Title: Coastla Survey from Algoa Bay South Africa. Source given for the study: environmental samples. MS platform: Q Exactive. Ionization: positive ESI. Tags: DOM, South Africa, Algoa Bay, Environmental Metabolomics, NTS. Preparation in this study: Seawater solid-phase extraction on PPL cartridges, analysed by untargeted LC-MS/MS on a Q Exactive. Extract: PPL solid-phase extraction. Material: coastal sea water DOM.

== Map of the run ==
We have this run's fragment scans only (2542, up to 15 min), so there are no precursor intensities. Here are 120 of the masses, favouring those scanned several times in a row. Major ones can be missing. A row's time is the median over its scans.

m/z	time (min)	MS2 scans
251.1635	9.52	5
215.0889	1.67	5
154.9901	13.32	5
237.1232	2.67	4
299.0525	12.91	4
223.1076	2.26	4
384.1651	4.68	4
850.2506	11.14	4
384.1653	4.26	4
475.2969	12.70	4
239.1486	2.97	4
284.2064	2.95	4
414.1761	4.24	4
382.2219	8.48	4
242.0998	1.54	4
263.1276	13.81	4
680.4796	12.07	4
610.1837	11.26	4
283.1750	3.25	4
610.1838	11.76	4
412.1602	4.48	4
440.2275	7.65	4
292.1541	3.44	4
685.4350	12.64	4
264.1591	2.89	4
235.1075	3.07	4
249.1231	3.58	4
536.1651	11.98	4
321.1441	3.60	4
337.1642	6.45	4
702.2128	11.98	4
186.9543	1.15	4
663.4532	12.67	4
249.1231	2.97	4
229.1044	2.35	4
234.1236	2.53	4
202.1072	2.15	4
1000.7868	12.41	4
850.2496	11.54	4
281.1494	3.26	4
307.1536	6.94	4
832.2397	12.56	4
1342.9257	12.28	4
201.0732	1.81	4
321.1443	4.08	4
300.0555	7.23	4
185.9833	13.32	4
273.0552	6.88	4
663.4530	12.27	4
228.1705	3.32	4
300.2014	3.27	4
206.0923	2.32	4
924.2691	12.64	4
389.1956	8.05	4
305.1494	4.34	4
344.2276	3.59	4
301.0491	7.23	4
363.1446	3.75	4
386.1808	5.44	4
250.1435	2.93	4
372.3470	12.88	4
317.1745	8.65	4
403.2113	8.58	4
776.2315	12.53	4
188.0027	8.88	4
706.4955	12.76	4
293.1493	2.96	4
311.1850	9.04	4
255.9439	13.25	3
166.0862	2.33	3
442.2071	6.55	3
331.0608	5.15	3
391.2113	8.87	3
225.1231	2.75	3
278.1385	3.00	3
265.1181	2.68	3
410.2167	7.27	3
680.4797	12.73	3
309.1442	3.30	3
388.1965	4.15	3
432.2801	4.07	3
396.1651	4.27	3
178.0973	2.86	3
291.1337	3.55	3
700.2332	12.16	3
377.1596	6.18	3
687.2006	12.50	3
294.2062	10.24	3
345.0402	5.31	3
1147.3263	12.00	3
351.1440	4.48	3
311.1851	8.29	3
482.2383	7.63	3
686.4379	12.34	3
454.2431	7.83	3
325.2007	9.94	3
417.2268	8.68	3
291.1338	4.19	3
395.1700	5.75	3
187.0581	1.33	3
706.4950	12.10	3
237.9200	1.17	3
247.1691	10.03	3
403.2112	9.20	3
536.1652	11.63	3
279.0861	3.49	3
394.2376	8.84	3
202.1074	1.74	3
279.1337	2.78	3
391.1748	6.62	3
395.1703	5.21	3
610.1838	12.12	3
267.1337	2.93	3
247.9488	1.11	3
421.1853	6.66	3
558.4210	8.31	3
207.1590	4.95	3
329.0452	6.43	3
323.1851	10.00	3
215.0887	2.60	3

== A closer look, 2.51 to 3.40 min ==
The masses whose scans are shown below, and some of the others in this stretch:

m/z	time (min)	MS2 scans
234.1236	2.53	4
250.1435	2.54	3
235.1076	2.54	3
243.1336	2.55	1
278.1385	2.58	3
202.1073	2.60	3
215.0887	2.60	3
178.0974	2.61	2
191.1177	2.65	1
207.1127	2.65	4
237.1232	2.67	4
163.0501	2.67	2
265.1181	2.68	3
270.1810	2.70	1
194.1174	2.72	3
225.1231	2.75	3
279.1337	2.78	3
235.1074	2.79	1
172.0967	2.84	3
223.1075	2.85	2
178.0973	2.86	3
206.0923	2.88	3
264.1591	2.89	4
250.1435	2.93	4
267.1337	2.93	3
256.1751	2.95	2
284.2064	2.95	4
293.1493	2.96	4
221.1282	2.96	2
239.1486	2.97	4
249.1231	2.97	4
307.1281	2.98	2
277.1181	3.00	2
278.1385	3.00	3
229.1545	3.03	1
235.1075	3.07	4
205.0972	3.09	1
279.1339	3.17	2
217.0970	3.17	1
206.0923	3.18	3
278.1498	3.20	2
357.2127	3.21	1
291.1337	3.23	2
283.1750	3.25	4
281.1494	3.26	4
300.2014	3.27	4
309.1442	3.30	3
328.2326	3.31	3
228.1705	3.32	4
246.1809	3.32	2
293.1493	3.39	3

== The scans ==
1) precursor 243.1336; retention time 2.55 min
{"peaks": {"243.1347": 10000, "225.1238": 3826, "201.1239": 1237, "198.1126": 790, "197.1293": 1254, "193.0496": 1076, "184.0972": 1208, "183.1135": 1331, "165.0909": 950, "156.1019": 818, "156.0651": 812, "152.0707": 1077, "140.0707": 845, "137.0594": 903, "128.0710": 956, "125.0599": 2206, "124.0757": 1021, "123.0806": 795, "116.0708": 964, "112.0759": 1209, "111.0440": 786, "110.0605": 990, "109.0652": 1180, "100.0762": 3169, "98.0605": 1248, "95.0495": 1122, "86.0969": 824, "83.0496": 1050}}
Likely formula C11H18N2O4 ([M+H]+, ion C11H19N2O4+). Estimated probability 0.84.
Annotated peaks: 243.1347 C11H19N2O4+ precursor | 225.1238 C11H17N2O3+ (H2O lost) | 201.1239 C9H17N2O3+ (C2H2O lost) | 198.1126 C10H16NO3+ (CH3NO lost) | 197.1293 C10H17N2O2+ (CH2O2 lost) | 184.0972 C9H14NO3+ (C2H5NO lost) | 183.1135 C9H15N2O2+ (C2H4O2 lost) | 165.0909 C10H13O2+ (CH6N2O2 lost) | 156.1019 C8H14NO2+ (C3H5NO2 lost) | 156.0651 C7H10NO3+ (C4H9NO lost) | 152.0707 C8H10NO2+ (C3H9NO2 lost) | 140.0707 C7H10NO2+ (C4H9NO2 lost) | 137.0594 C8H9O2+ (C3H10N2O2 lost) | 128.0710 C6H10NO2+ (C5H9NO2 lost) | 125.0599 C7H9O2+ (C4H10N2O2 lost) | 124.0757 C7H10NO+ (C4H9NO3 lost) | 116.0708 C5H10NO2+ (C6H9NO2 lost) | 112.0759 C6H10NO+ (C5H9NO3 lost) | 111.0440 C6H7O2+ (C5H12N2O2 lost) | 110.0605 C6H8NO+ (C5H11NO3 lost) | 109.0652 C7H9O+ (C4H10N2O3 lost) | 100.0762 C5H10NO+ (C6H9NO3 lost) | 98.0605 C5H8NO+ (C6H11NO3 lost) | 95.0495 C6H7O+ (C5H12N2O3 lost) | 86.0969 C5H12N+ (C6H7NO4 lost) | 83.0496 C5H7O+ (C6H12N2O3 lost)

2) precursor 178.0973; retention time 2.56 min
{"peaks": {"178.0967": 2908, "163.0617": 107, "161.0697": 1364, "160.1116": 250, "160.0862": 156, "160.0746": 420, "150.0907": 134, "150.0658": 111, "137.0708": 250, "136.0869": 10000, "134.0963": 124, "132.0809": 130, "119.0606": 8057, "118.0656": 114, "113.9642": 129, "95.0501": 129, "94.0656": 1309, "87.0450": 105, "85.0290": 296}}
Ion formula C9H12N3O+; adduct and structure open. Estimated probability 1.00.
Annotated peaks: 178.0967 C9H12N3O+ precursor | 136.0869 C7H10N3+ (C2H2O lost) | 119.0606 C7H7N2+ (C2H5NO lost) | 94.0656 C6H8N+ (C3H4N2O lost)

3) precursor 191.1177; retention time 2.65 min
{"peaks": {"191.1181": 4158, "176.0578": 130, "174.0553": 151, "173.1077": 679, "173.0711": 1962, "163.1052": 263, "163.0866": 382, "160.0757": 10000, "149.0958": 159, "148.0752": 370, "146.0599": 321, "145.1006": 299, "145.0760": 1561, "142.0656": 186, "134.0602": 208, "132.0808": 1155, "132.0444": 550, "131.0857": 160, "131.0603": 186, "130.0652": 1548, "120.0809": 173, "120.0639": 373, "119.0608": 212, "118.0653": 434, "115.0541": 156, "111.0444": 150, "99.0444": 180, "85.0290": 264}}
Level 3: C11H14N2O | [M+H]+ | alline or isomer | CN1CCC2(O)c3ccccc3NC12. Compound class: Organoheterocyclic compounds / Indoles and derivatives.
Annotated peaks: 191.1181 C11H15N2O+ precursor | 160.0757 C10H10NO+ (CH5N lost) | 148.0752 C9H10NO+ (C2H5N lost) | 142.0656 C10H8N+ | 134.0602 C8H8NO+ (C3H7N lost) | 132.0808 C9H10N+ (C2H5NO lost) | 132.0444 C8H6NO+ (C3H9N lost) | 130.0652 C9H8N+ (C2H7NO lost) | 118.0653 C8H8N+ (C3H7NO lost)

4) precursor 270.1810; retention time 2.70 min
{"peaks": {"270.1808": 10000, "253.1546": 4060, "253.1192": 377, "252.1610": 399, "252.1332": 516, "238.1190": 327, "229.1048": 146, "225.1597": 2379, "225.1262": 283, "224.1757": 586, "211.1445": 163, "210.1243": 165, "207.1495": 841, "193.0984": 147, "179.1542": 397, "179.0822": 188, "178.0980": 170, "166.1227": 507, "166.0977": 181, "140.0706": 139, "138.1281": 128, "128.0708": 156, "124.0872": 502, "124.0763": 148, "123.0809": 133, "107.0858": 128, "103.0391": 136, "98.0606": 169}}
Ion formula C13H24N3O3+; adduct and structure open. Estimated probability 0.99.
Annotated peaks: 270.1808 C13H24N3O3+ precursor | 253.1546 C13H21N2O3+ (NH3 lost) | 225.1597 C12H21N2O2+ (CH3NO lost) | 224.1757 C12H22N3O+ (CH2O2 lost) | 211.1445 C11H19N2O2+ (C2H5NO lost) | 210.1243 C10H16N3O2+ (C3H8O lost) | 207.1495 C12H19N2O+ (CH5NO2 lost) | 179.1542 C11H19N2+ (C2H5NO3 lost) | 166.1227 C10H16NO+ (C3H8N2O2 lost) | 166.0977 C8H12N3O+ (C5H12O2 lost) | 124.0872 C6H10N3+ (C7H14O3 lost) | 98.0606 C5H8NO+ (C8H16N2O2 lost)

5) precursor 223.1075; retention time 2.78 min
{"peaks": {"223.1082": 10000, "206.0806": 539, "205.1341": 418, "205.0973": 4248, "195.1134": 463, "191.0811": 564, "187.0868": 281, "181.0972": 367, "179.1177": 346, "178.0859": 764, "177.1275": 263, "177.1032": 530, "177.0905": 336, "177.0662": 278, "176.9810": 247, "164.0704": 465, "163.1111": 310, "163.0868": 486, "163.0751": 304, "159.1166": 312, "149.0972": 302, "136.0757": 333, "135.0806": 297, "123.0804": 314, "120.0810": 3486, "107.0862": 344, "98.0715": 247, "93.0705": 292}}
Likely formula C11H14N2O3 ([M+H]+, ion C11H15N2O3+). Estimated probability 0.71.
Annotated peaks: 223.1082 C11H15N2O3+ precursor | 206.0806 C11H12NO3+ (NH3 lost) | 205.0973 C11H13N2O2+ (H2O lost) | 195.1134 C10H15N2O2+ (CO lost) | 191.0811 C10H11N2O2+ (CH4O lost) | 187.0868 C11H11N2O+ (2 H2O lost) | 181.0972 C9H13N2O2+ (C2H2O lost) | 179.1177 C10H15N2O+ (CO2 lost) | 178.0859 C10H12NO2+ (CH3NO lost) | 177.1032 C10H13N2O+ (CH2O2 lost) | 177.0662 C9H9N2O2+ (C2H6O lost) | 164.0704 C9H10NO2+ (C2H5NO lost) | 163.0868 C9H11N2O+ (C2H4O2 lost) | 163.0751 C10H11O2+ (CH4N2O lost) | 136.0757 C8H10NO+ (C3H5NO2 lost) | 120.0810 C8H10N+ (C3H5NO3 lost) | 107.0862 C8H11+ (C3H4N2O3 lost) | 93.0705 C7H9+ (C4H6N2O3 lost)

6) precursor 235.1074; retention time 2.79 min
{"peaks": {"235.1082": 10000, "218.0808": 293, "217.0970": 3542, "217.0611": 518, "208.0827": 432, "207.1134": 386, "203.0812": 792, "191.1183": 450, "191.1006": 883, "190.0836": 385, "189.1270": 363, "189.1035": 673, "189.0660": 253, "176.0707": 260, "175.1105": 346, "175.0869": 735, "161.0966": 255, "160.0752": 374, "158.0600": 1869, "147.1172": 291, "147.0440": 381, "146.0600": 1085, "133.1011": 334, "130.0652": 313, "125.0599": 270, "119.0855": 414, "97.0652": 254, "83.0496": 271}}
Ion formula C12H15N2O3+; adduct and structure open. Estimated probability 1.00.
Annotated peaks: 235.1082 C12H15N2O3+ precursor | 218.0808 C12H12NO3+ (NH3 lost) | 217.0970 C12H13N2O2+ (H2O lost) | 207.1134 C11H15N2O2+ (CO lost) | 203.0812 C11H11N2O2+ (CH4O lost) | 191.1183 C11H15N2O+ (CO2 lost) | 189.0660 C10H9N2O2+ (C2H6O lost) | 176.0707 C10H10NO2+ (C2H5NO lost) | 175.0869 C10H11N2O+ (C2H4O2 lost) | 160.0752 C10H10NO+ (C2H5NO2 lost) | 158.0600 C10H8NO+ (C2H7NO2 lost) | 147.1172 C11H15+ (CN2O3 lost) | 147.0440 C9H7O2+ (C3H8N2O lost) | 146.0600 C9H8NO+ (C3H7NO2 lost) | 130.0652 C9H8N+ (C3H7NO3 lost) | 125.0599 C7H9O2+ (C5H6N2O lost) | 119.0855 C9H11+ (C3H4N2O3 lost) | 97.0652 C6H9O+ (C6H6N2O2 lost) | 83.0496 C5H7O+ (C7H8N2O2 lost)

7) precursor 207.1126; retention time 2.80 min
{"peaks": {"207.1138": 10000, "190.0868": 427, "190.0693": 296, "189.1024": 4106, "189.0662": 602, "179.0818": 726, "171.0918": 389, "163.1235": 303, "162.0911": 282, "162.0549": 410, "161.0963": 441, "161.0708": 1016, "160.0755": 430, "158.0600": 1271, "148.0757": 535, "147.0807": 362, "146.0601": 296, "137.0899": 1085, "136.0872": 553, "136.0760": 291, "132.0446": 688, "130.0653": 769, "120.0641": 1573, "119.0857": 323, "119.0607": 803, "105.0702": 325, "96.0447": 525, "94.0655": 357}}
Ion formula C11H15N2O2+; adduct and structure open. Estimated probability 0.99.
Annotated peaks: 207.1138 C11H15N2O2+ precursor | 190.0868 C11H12NO2+ (NH3 lost) | 189.1024 C11H13N2O+ (H2O lost) | 179.0818 C9H11N2O2+ (C2H4 lost) | 171.0918 C11H11N2+ (2 H2O lost) | 163.1235 C10H15N2+ (CO2 lost) | 162.0911 C10H12NO+ (CH3NO lost) | 162.0549 C9H8NO2+ (C2H7N lost) | 161.0708 C9H9N2O+ (C2H6O lost) | 160.0755 C10H10NO+ (CH5NO lost) | 158.0600 C10H8NO+ | 148.0757 C9H10NO+ (C2H5NO lost) | 147.0807 C10H11O+ (CH4N2O lost) | 146.0601 C9H8NO+ (C2H7NO lost) | 136.0760 C8H10NO+ (C3H5NO lost) | 132.0446 C8H6NO+ (C3H9NO lost) | 130.0653 C9H8N+ (C2H7NO2 lost) | 119.0857 C9H11+ (C2H4N2O2 lost) | 119.0607 C7H7N2+ (C4H8O2 lost) | 105.0702 C8H9+ (C3H6N2O2 lost) | 96.0447 C5H6NO+ (C6H9NO lost) | 94.0655 C6H8N+ (C5H7NO2 lost)

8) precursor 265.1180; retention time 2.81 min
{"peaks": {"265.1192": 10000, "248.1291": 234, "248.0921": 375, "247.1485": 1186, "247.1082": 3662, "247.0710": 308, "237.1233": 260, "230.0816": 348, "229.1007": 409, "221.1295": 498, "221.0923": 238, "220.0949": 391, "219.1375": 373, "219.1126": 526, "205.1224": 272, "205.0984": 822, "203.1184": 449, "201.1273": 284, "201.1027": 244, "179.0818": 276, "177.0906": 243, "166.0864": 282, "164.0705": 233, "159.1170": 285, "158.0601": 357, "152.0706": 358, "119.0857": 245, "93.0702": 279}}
Ion formula C13H17N2O4+; adduct and structure open. Estimated probability 0.99.
Annotated peaks: 265.1192 C13H17N2O4+ precursor | 248.0921 C13H14NO4+ (NH3 lost) | 247.1082 C13H15N2O3+ (H2O lost) | 237.1233 C12H17N2O3+ (CO lost) | 230.0816 C13H12NO3+ (H2O + NH3 lost) | 221.1295 C12H17N2O2+ (CO2 lost) | 221.0923 C11H13N2O3+ (C2H4O lost) | 219.1126 C12H15N2O2+ (CH2O2 lost) | 203.1184 C12H15N2O+ (CH2O3 lost) | 201.1027 C12H13N2O+ (CH2O2 + H2O lost) | 179.0818 C9H11N2O2+ (C4H6O2 lost) | 177.0906 C11H13O2+ (C2H4N2O2 lost) | 166.0864 C9H12NO2+ (C4H5NO2 lost) | 164.0705 C9H10NO2+ (C4H7NO2 lost) | 158.0601 C10H8NO+ (C3H9NO3 lost) | 152.0706 C8H10NO2+ (C5H7NO2 lost) | 119.0857 C9H11+ (C4H6N2O4 lost) | 93.0702 C7H9+ (C6H8N2O4 lost)

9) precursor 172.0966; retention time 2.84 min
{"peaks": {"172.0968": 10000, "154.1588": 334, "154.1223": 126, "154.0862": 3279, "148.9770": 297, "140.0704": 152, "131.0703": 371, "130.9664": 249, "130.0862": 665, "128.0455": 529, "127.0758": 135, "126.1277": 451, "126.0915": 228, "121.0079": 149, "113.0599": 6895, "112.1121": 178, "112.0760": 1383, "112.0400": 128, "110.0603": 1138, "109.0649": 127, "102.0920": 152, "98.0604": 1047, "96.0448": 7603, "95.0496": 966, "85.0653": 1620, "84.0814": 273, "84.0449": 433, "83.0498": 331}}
Ion formula C8H14NO3+; adduct and structure open. Estimated probability 0.99.
Annotated peaks: 172.0968 C8H14NO3+ precursor | 154.0862 C8H12NO2+ (H2O lost) | 131.0703 C6H11O3+ (C2H3N lost) | 130.0862 C6H12NO2+ (C2H2O lost) | 113.0599 C6H9O2+ (C2H5NO lost) | 112.0760 C6H10NO+ (C2H4O2 lost) | 110.0603 C6H8NO+ (C2H6O2 lost) | 98.0604 C5H8NO+ (C3H6O2 lost) | 96.0448 C5H6NO+ (C3H8O2 lost) | 95.0496 C6H7O+ (C2H7NO2 lost) | 85.0653 C5H9O+ (C3H5NO2 lost) | 84.0449 C4H6NO+ (C4H8O2 lost) | 83.0498 C5H7O+ (C3H7NO2 lost)

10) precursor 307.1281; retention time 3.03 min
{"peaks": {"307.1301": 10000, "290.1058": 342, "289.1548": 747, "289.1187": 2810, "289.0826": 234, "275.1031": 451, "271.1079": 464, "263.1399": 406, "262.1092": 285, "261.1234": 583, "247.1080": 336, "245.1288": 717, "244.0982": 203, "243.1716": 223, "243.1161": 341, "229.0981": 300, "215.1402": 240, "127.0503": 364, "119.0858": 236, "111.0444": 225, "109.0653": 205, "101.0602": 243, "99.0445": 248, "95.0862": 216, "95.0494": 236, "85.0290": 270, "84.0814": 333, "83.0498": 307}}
Ion formula C15H19N2O5+; adduct and structure open. Estimated probability 1.00.
Annotated peaks: 307.1301 C15H19N2O5+ precursor | 289.1187 C15H17N2O4+ (H2O lost) | 275.1031 C14H15N2O4+ (CH4O lost) | 271.1079 C15H15N2O3+ (2 H2O lost) | 263.1399 C14H19N2O3+ (CO2 lost) | 261.1234 C14H17N2O3+ (CH2O2 lost) | 247.1080 C13H15N2O3+ (C2H4O2 lost) | 245.1288 C14H17N2O2+ (CH2O3 lost) | 229.0981 C13H13N2O2+ (C2H6O3 lost) | 127.0503 C5H7N2O2+ (C10H12O3 lost) | 119.0858 C9H11+ (C6H8N2O5 lost) | 111.0444 C6H7O2+ (C9H12N2O3 lost) | 109.0653 C7H9O+ (C8H10N2O4 lost) | 101.0602 C5H9O2+ | 99.0445 C5H7O2+ | 95.0862 C7H11+ | 95.0494 C6H7O+ | 85.0290 C4H5O2+ | 84.0814 C5H10N+ | 83.0498 C5H7O+

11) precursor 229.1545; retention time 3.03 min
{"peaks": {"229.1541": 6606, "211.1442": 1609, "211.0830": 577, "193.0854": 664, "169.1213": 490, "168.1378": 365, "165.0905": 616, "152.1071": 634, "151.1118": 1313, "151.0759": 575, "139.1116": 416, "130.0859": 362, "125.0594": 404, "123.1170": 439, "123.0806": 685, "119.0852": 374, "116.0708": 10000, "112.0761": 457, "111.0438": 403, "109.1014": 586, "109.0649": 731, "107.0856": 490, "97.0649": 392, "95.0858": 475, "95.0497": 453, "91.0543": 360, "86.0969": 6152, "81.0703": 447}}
Likely formula C11H20N2O3 ([M+H]+, ion C11H21N2O3+). Estimated probability 0.93. Class: Carboxylic acids and derivatives.
Structure candidates for C11H20N2O3 [M+H]+, most likely first: Leucylproline, CC(C)CC(N)C(=O)N1CCCC1C(=O)O: 7% | H-Ile-Pro-OH, CCC(C)C(N)C(=O)N1CCCC1C(=O)O: 3% | other: 90%
Annotated peaks: 229.1541 C11H21N2O3+ precursor | 211.1442 C11H19N2O2+ (H2O lost) | 165.0905 C10H13O2+ | 152.1071 C9H14NO+ (C2H7NO2 lost) | 151.1118 C10H15O+ (CH6N2O2 lost) | 151.0759 C9H11O2+ | 139.1116 C9H15O+ (C2H6N2O2 lost) | 125.0594 C7H9O2+ (C4H12N2O lost) | 123.1170 C9H15+ (C2H6N2O3 lost) | 116.0708 C5H10NO2+ (C6H11NO lost) | 112.0761 C6H10NO+ (C5H11NO2 lost) | 111.0438 C6H7O2+ (C5H14N2O lost) | 109.1014 C8H13+ (C3H8N2O3 lost) | 109.0649 C7H9O+ (C4H12N2O2 lost) | 107.0856 C8H11+ (C3H10N2O3 lost) | 95.0858 C7H11+ (C4H10N2O3 lost) | 95.0497 C6H7O+ (C5H14N2O2 lost) | 86.0969 C5H12N+ (C6H9NO3 lost) | 81.0703 C6H9+ (C5H12N2O3 lost)

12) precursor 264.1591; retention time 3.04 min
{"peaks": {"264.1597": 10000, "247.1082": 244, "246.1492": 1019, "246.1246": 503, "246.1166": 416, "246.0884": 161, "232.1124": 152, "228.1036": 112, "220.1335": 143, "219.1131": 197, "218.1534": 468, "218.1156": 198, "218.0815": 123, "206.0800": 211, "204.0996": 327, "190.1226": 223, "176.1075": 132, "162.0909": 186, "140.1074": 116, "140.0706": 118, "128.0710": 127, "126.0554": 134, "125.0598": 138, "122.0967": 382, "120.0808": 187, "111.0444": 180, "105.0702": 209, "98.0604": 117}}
Ion formula C15H22NO3+; adduct and structure open. Estimated probability 0.99.
Annotated peaks: 264.1597 C15H22NO3+ precursor | 246.1492 C15H20NO2+ (H2O lost) | 246.1246 C15H18O3+• | 220.1335 C13H18NO2+ (C2H4O lost) | 218.1534 C14H20NO+ (CH2O2 lost) | 190.1226 C12H16NO+ (C3H6O2 lost) | 176.1075 C11H14NO+ (C4H8O2 lost) | 162.0909 C10H12NO+ (C5H10O2 lost) | 140.1074 C8H14NO+ (C7H8O2 lost) | 140.0706 C7H10NO2+ (C8H12O lost) | 128.0710 C6H10NO2+ (C9H12O lost) | 126.0554 C6H8NO2+ (C9H14O lost) | 125.0598 C7H9O2+ (C8H13NO lost) | 122.0967 C8H12N+ (C7H10O3 lost) | 120.0808 C8H10N+ (C7H12O3 lost) | 111.0444 C6H7O2+ (C9H15NO lost) | 105.0702 C8H9+ (C7H13NO3 lost) | 98.0604 C5H8NO+ (C10H14O2 lost)

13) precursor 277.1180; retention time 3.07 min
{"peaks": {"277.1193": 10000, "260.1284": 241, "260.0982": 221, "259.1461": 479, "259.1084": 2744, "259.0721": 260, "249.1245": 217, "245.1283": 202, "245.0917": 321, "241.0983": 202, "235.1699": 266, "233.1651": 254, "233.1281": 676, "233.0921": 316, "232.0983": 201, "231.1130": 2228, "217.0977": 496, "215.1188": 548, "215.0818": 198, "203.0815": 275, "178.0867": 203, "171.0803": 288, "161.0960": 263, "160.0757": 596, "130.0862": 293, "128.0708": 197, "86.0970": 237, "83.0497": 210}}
Likely formula C14H16N2O4 ([M+H]+, ion C14H17N2O4+). Estimated probability 0.91.
Annotated peaks: 277.1193 C14H17N2O4+ precursor | 259.1084 C14H15N2O3+ (H2O lost) | 245.0917 C13H13N2O3+ (CH4O lost) | 233.1281 C13H17N2O2+ (CO2 lost) | 233.0921 C12H13N2O3+ (C2H4O lost) | 231.1130 C13H15N2O2+ (CH2O2 lost) | 217.0977 C12H13N2O2+ (C2H4O2 lost) | 215.1188 C13H15N2O+ (CH2O3 lost) | 215.0818 C12H11N2O2+ (C2H6O2 lost) | 203.0815 C11H11N2O2+ (C3H6O2 lost) | 178.0867 C10H12NO2+ (C4H5NO2 lost) | 171.0803 C12H11O+ (C2H6N2O3 lost) | 160.0757 C10H10NO+ (C4H7NO3 lost) | 130.0862 C6H12NO2+ (C8H5NO2 lost) | 128.0708 C6H10NO2+ (C8H7NO2 lost) | 86.0970 C5H12N+ (C9H5NO4 lost) | 83.0497 C5H7O+ (C9H10N2O3 lost)

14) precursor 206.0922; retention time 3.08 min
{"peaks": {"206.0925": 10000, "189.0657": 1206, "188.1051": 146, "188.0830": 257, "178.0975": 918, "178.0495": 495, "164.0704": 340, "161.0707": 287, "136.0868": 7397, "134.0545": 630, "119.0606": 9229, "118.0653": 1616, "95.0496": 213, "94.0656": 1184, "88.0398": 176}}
Ion formula C10H12N3O2+; adduct and structure open. Estimated probability 0.99.
Annotated peaks: 206.0925 C10H12N3O2+ precursor | 189.0657 C10H9N2O2+ (NH3 lost) | 178.0975 C9H12N3O+ (CO lost) | 136.0868 C7H10N3+ (C3H2O2 lost) | 119.0606 C7H7N2+ (C3H5NO2 lost) | 118.0653 C8H8N+ (C2H4N2O2 lost) | 94.0656 C6H8N+ (C4H4N2O2 lost)

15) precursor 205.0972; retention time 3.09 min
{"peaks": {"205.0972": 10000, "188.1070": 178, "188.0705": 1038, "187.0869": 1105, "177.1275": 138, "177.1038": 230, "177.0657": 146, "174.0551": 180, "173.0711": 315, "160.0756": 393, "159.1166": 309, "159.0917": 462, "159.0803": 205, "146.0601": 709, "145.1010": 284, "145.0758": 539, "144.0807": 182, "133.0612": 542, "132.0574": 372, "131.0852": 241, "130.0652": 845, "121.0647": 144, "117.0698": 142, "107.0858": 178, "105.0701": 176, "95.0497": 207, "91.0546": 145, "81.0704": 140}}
Ion formula C11H13N2O2+; adduct and structure open. Estimated probability 1.00.
Annotated peaks: 205.0972 C11H13N2O2+ precursor | 188.0705 C11H10NO2+ (NH3 lost) | 187.0869 C11H11N2O+ (H2O lost) | 177.0657 C9H9N2O2+ (C2H4 lost) | 174.0551 C10H8NO2+ (CH5N lost) | 173.0711 C10H9N2O+ (CH4O lost) | 160.0756 C10H10NO+ (CH3NO lost) | 159.0917 C10H11N2+ (CH2O2 lost) | 146.0601 C9H8NO+ (C2H5NO lost) | 145.0758 C9H9N2+ (C2H4O2 lost) | 144.0807 C10H10N+ (CH3NO2 lost) | 132.0574 C9H8O+• | 131.0852 C10H11+ (CH2N2O2 lost) | 130.0652 C9H8N+ (C2H5NO2 lost) | 121.0647 C8H9O+ (C3H4N2O lost) | 117.0698 C9H9+ (C2H4N2O2 lost) | 107.0858 C8H11+ (C3H2N2O2 lost) | 105.0701 C8H9+ (C3H4N2O2 lost) | 95.0497 C6H7O+ (C5H6N2O lost) | 91.0546 C7H7+ (C4H6N2O2 lost) | 81.0704 C6H9+ (C5H4N2O2 lost)

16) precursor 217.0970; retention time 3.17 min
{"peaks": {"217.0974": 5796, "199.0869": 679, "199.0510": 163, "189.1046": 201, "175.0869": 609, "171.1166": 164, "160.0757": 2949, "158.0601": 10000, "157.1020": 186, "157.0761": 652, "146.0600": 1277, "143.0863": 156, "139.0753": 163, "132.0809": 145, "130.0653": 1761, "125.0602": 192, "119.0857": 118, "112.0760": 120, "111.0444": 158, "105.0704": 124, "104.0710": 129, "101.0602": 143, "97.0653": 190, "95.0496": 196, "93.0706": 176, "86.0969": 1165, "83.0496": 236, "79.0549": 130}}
Ion formula C12H13N2O2+; adduct and structure open. Estimated probability 1.00.
Annotated peaks: 217.0974 C12H13N2O2+ precursor | 199.0869 C12H11N2O+ (H2O lost) | 175.0869 C10H11N2O+ (C2H2O lost) | 160.0757 C10H10NO+ (C2H3NO lost) | 158.0601 C10H8NO+ (C2H5NO lost) | 157.0761 C10H9N2+ (C2H4O2 lost) | 146.0600 C9H8NO+ (C3H5NO lost) | 130.0653 C9H8N+ (C3H5NO2 lost)

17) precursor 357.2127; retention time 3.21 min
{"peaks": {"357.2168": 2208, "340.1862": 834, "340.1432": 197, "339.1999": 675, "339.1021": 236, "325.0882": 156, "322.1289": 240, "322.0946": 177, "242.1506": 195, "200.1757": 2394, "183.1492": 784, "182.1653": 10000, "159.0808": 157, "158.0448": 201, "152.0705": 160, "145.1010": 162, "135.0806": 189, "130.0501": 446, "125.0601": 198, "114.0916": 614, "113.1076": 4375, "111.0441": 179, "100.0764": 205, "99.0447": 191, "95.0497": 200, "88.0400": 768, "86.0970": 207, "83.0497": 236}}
Ion formula C16H29N4O5+; adduct and structure open. Estimated probability 0.93.
Annotated peaks: 357.2168 C16H29N4O5+ precursor | 340.1862 C16H26N3O5+ (NH3 lost) | 200.1757 C10H22N3O+ (C6H7NO4 lost) | 183.1492 C10H19N2O+ (C6H10N2O4 lost) | 182.1653 C10H20N3+ (C6H9NO5 lost) | 130.0501 C5H8NO3+ | 114.0916 C6H12NO+ | 113.1076 C6H13N2+ | 88.0400 C3H6NO2+

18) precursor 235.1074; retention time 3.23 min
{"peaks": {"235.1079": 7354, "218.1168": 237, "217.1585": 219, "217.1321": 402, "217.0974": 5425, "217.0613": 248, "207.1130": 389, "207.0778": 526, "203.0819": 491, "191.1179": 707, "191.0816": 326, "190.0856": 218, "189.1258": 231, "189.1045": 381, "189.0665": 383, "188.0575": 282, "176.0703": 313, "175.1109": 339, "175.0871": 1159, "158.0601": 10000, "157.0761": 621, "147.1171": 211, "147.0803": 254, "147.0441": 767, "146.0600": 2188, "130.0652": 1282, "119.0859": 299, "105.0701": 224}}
Ion formula C12H15N2O3+; adduct and structure open. Estimated probability 1.00.
Annotated peaks: 235.1079 C12H15N2O3+ precursor | 217.0974 C12H13N2O2+ (H2O lost) | 203.0819 C11H11N2O2+ (CH4O lost) | 191.1179 C11H15N2O+ (CO2 lost) | 175.0871 C10H11N2O+ (C2H4O2 lost) | 158.0601 C10H8NO+ (C2H7NO2 lost) | 157.0761 C10H9N2+ (C2H6O3 lost) | 147.0441 C9H7O2+ (C3H8N2O lost) | 146.0600 C9H8NO+ (C3H7NO2 lost) | 130.0652 C9H8N+ (C3H7NO3 lost)

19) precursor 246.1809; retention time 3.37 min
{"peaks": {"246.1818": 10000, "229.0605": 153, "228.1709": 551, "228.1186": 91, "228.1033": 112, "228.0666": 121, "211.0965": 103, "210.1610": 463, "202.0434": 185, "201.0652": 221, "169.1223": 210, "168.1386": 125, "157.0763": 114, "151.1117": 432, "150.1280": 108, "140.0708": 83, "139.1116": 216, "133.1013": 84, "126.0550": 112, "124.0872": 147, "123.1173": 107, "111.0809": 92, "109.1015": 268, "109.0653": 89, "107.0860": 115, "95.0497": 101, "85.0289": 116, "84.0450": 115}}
Best ion formula, uncertain: C11H24N3O3+. This ion alone may not settle the call. Estimated probability 0.89.
Annotated peaks: 246.1818 C11H24N3O3+ precursor | 228.1709 C11H22N3O2+ (H2O lost) | 210.1610 C11H20N3O+ (2 H2O lost) | 169.1223 C10H17O2+ (CH7N3O lost) | 168.1386 C10H18NO+ (CH6N2O2 lost) | 151.1117 C10H15O+ | 150.1280 C10H16N+ | 139.1116 C9H15O+ (C2H9N3O2 lost) | 126.0550 C6H8NO2+ | 124.0872 C6H10N3+ | 123.1173 C9H15+ (C2H9N3O3 lost) | 111.0809 C7H11O+ (C4H13N3O2 lost) | 109.1015 C8H13+ (C3H11N3O3 lost) | 109.0653 C7H9O+ | 107.0860 C8H11+ | 95.0497 C6H7O+ | 85.0289 C4H5O2+ (C7H19N3O lost) | 84.0450 C4H6NO+ (C7H18N2O2 lost)

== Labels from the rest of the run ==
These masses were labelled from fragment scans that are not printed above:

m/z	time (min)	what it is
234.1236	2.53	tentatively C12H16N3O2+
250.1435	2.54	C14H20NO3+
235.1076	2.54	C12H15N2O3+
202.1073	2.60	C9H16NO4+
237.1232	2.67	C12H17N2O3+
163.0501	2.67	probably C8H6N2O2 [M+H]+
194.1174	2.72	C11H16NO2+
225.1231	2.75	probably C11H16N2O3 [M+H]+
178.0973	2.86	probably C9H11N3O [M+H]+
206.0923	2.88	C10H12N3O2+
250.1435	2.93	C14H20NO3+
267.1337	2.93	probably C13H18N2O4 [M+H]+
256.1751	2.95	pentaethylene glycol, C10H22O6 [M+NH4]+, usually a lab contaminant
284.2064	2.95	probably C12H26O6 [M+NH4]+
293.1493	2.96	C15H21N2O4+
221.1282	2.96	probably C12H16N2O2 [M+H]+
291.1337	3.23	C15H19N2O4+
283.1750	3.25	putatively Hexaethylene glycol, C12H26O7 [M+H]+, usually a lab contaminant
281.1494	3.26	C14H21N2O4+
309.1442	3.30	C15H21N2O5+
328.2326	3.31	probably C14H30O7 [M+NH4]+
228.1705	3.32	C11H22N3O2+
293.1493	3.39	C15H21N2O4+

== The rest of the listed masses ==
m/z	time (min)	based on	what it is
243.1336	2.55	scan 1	probably C11H18N2O4 [M+H]+
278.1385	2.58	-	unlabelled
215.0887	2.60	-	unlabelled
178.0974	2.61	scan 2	C9H12N3O+
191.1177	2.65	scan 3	tentatively alline or an isomer, C11H14N2O [M+H]+
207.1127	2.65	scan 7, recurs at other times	C11H15N2O2+ (perhaps background, or a peak's tail)
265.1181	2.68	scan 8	C13H17N2O4+
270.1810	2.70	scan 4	C13H24N3O3+
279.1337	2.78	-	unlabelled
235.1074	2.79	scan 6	C12H15N2O3+
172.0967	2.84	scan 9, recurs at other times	C8H14NO3+ (perhaps background, or a peak's tail)
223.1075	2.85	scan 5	probably C11H14N2O3 [M+H]+
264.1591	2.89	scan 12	C15H22NO3+
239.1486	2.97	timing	probably [M+H]+ of the molecule that gives 256.1751 (pentaethylene glycol), usually a lab contaminant
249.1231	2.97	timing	probably [M+H-H2O]+ of the molecule that gives 267.1337 (C13H18N2O4)
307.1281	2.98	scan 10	C15H19N2O5+
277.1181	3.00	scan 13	probably C14H16N2O4 [M+H]+
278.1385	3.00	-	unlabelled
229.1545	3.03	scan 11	probably C11H20N2O3 [M+H]+
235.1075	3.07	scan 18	C12H15N2O3+
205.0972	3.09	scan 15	C11H13N2O2+
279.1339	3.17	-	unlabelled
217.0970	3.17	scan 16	C12H13N2O2+
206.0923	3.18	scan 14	C10H12N3O2+
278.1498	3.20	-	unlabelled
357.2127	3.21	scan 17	C16H29N4O5+
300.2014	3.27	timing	probably [M+NH4]+ of the molecule that gives 283.1750 (putatively Hexaethylene glycol), usually a lab contaminant
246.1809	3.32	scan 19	tentatively C11H24N3O3+

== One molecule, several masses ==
- At 2.93 min, 2 masses probably come from one molecule, C13H18N2O4: 267.1337 [M+H]+ and 249.1231 [M+H-H2O]+.
- At 2.95 min, 2 masses probably come from one molecule, pentaethylene glycol (C10H22O6), usually a lab contaminant: 256.1751 [M+NH4]+ and 239.1486 [M+H]+.
- At 3.25 min, 2 masses probably come from one molecule, putatively Hexaethylene glycol (C12H26O7), usually a lab contaminant: 283.1750 [M+H]+ and 300.2014 [M+NH4]+.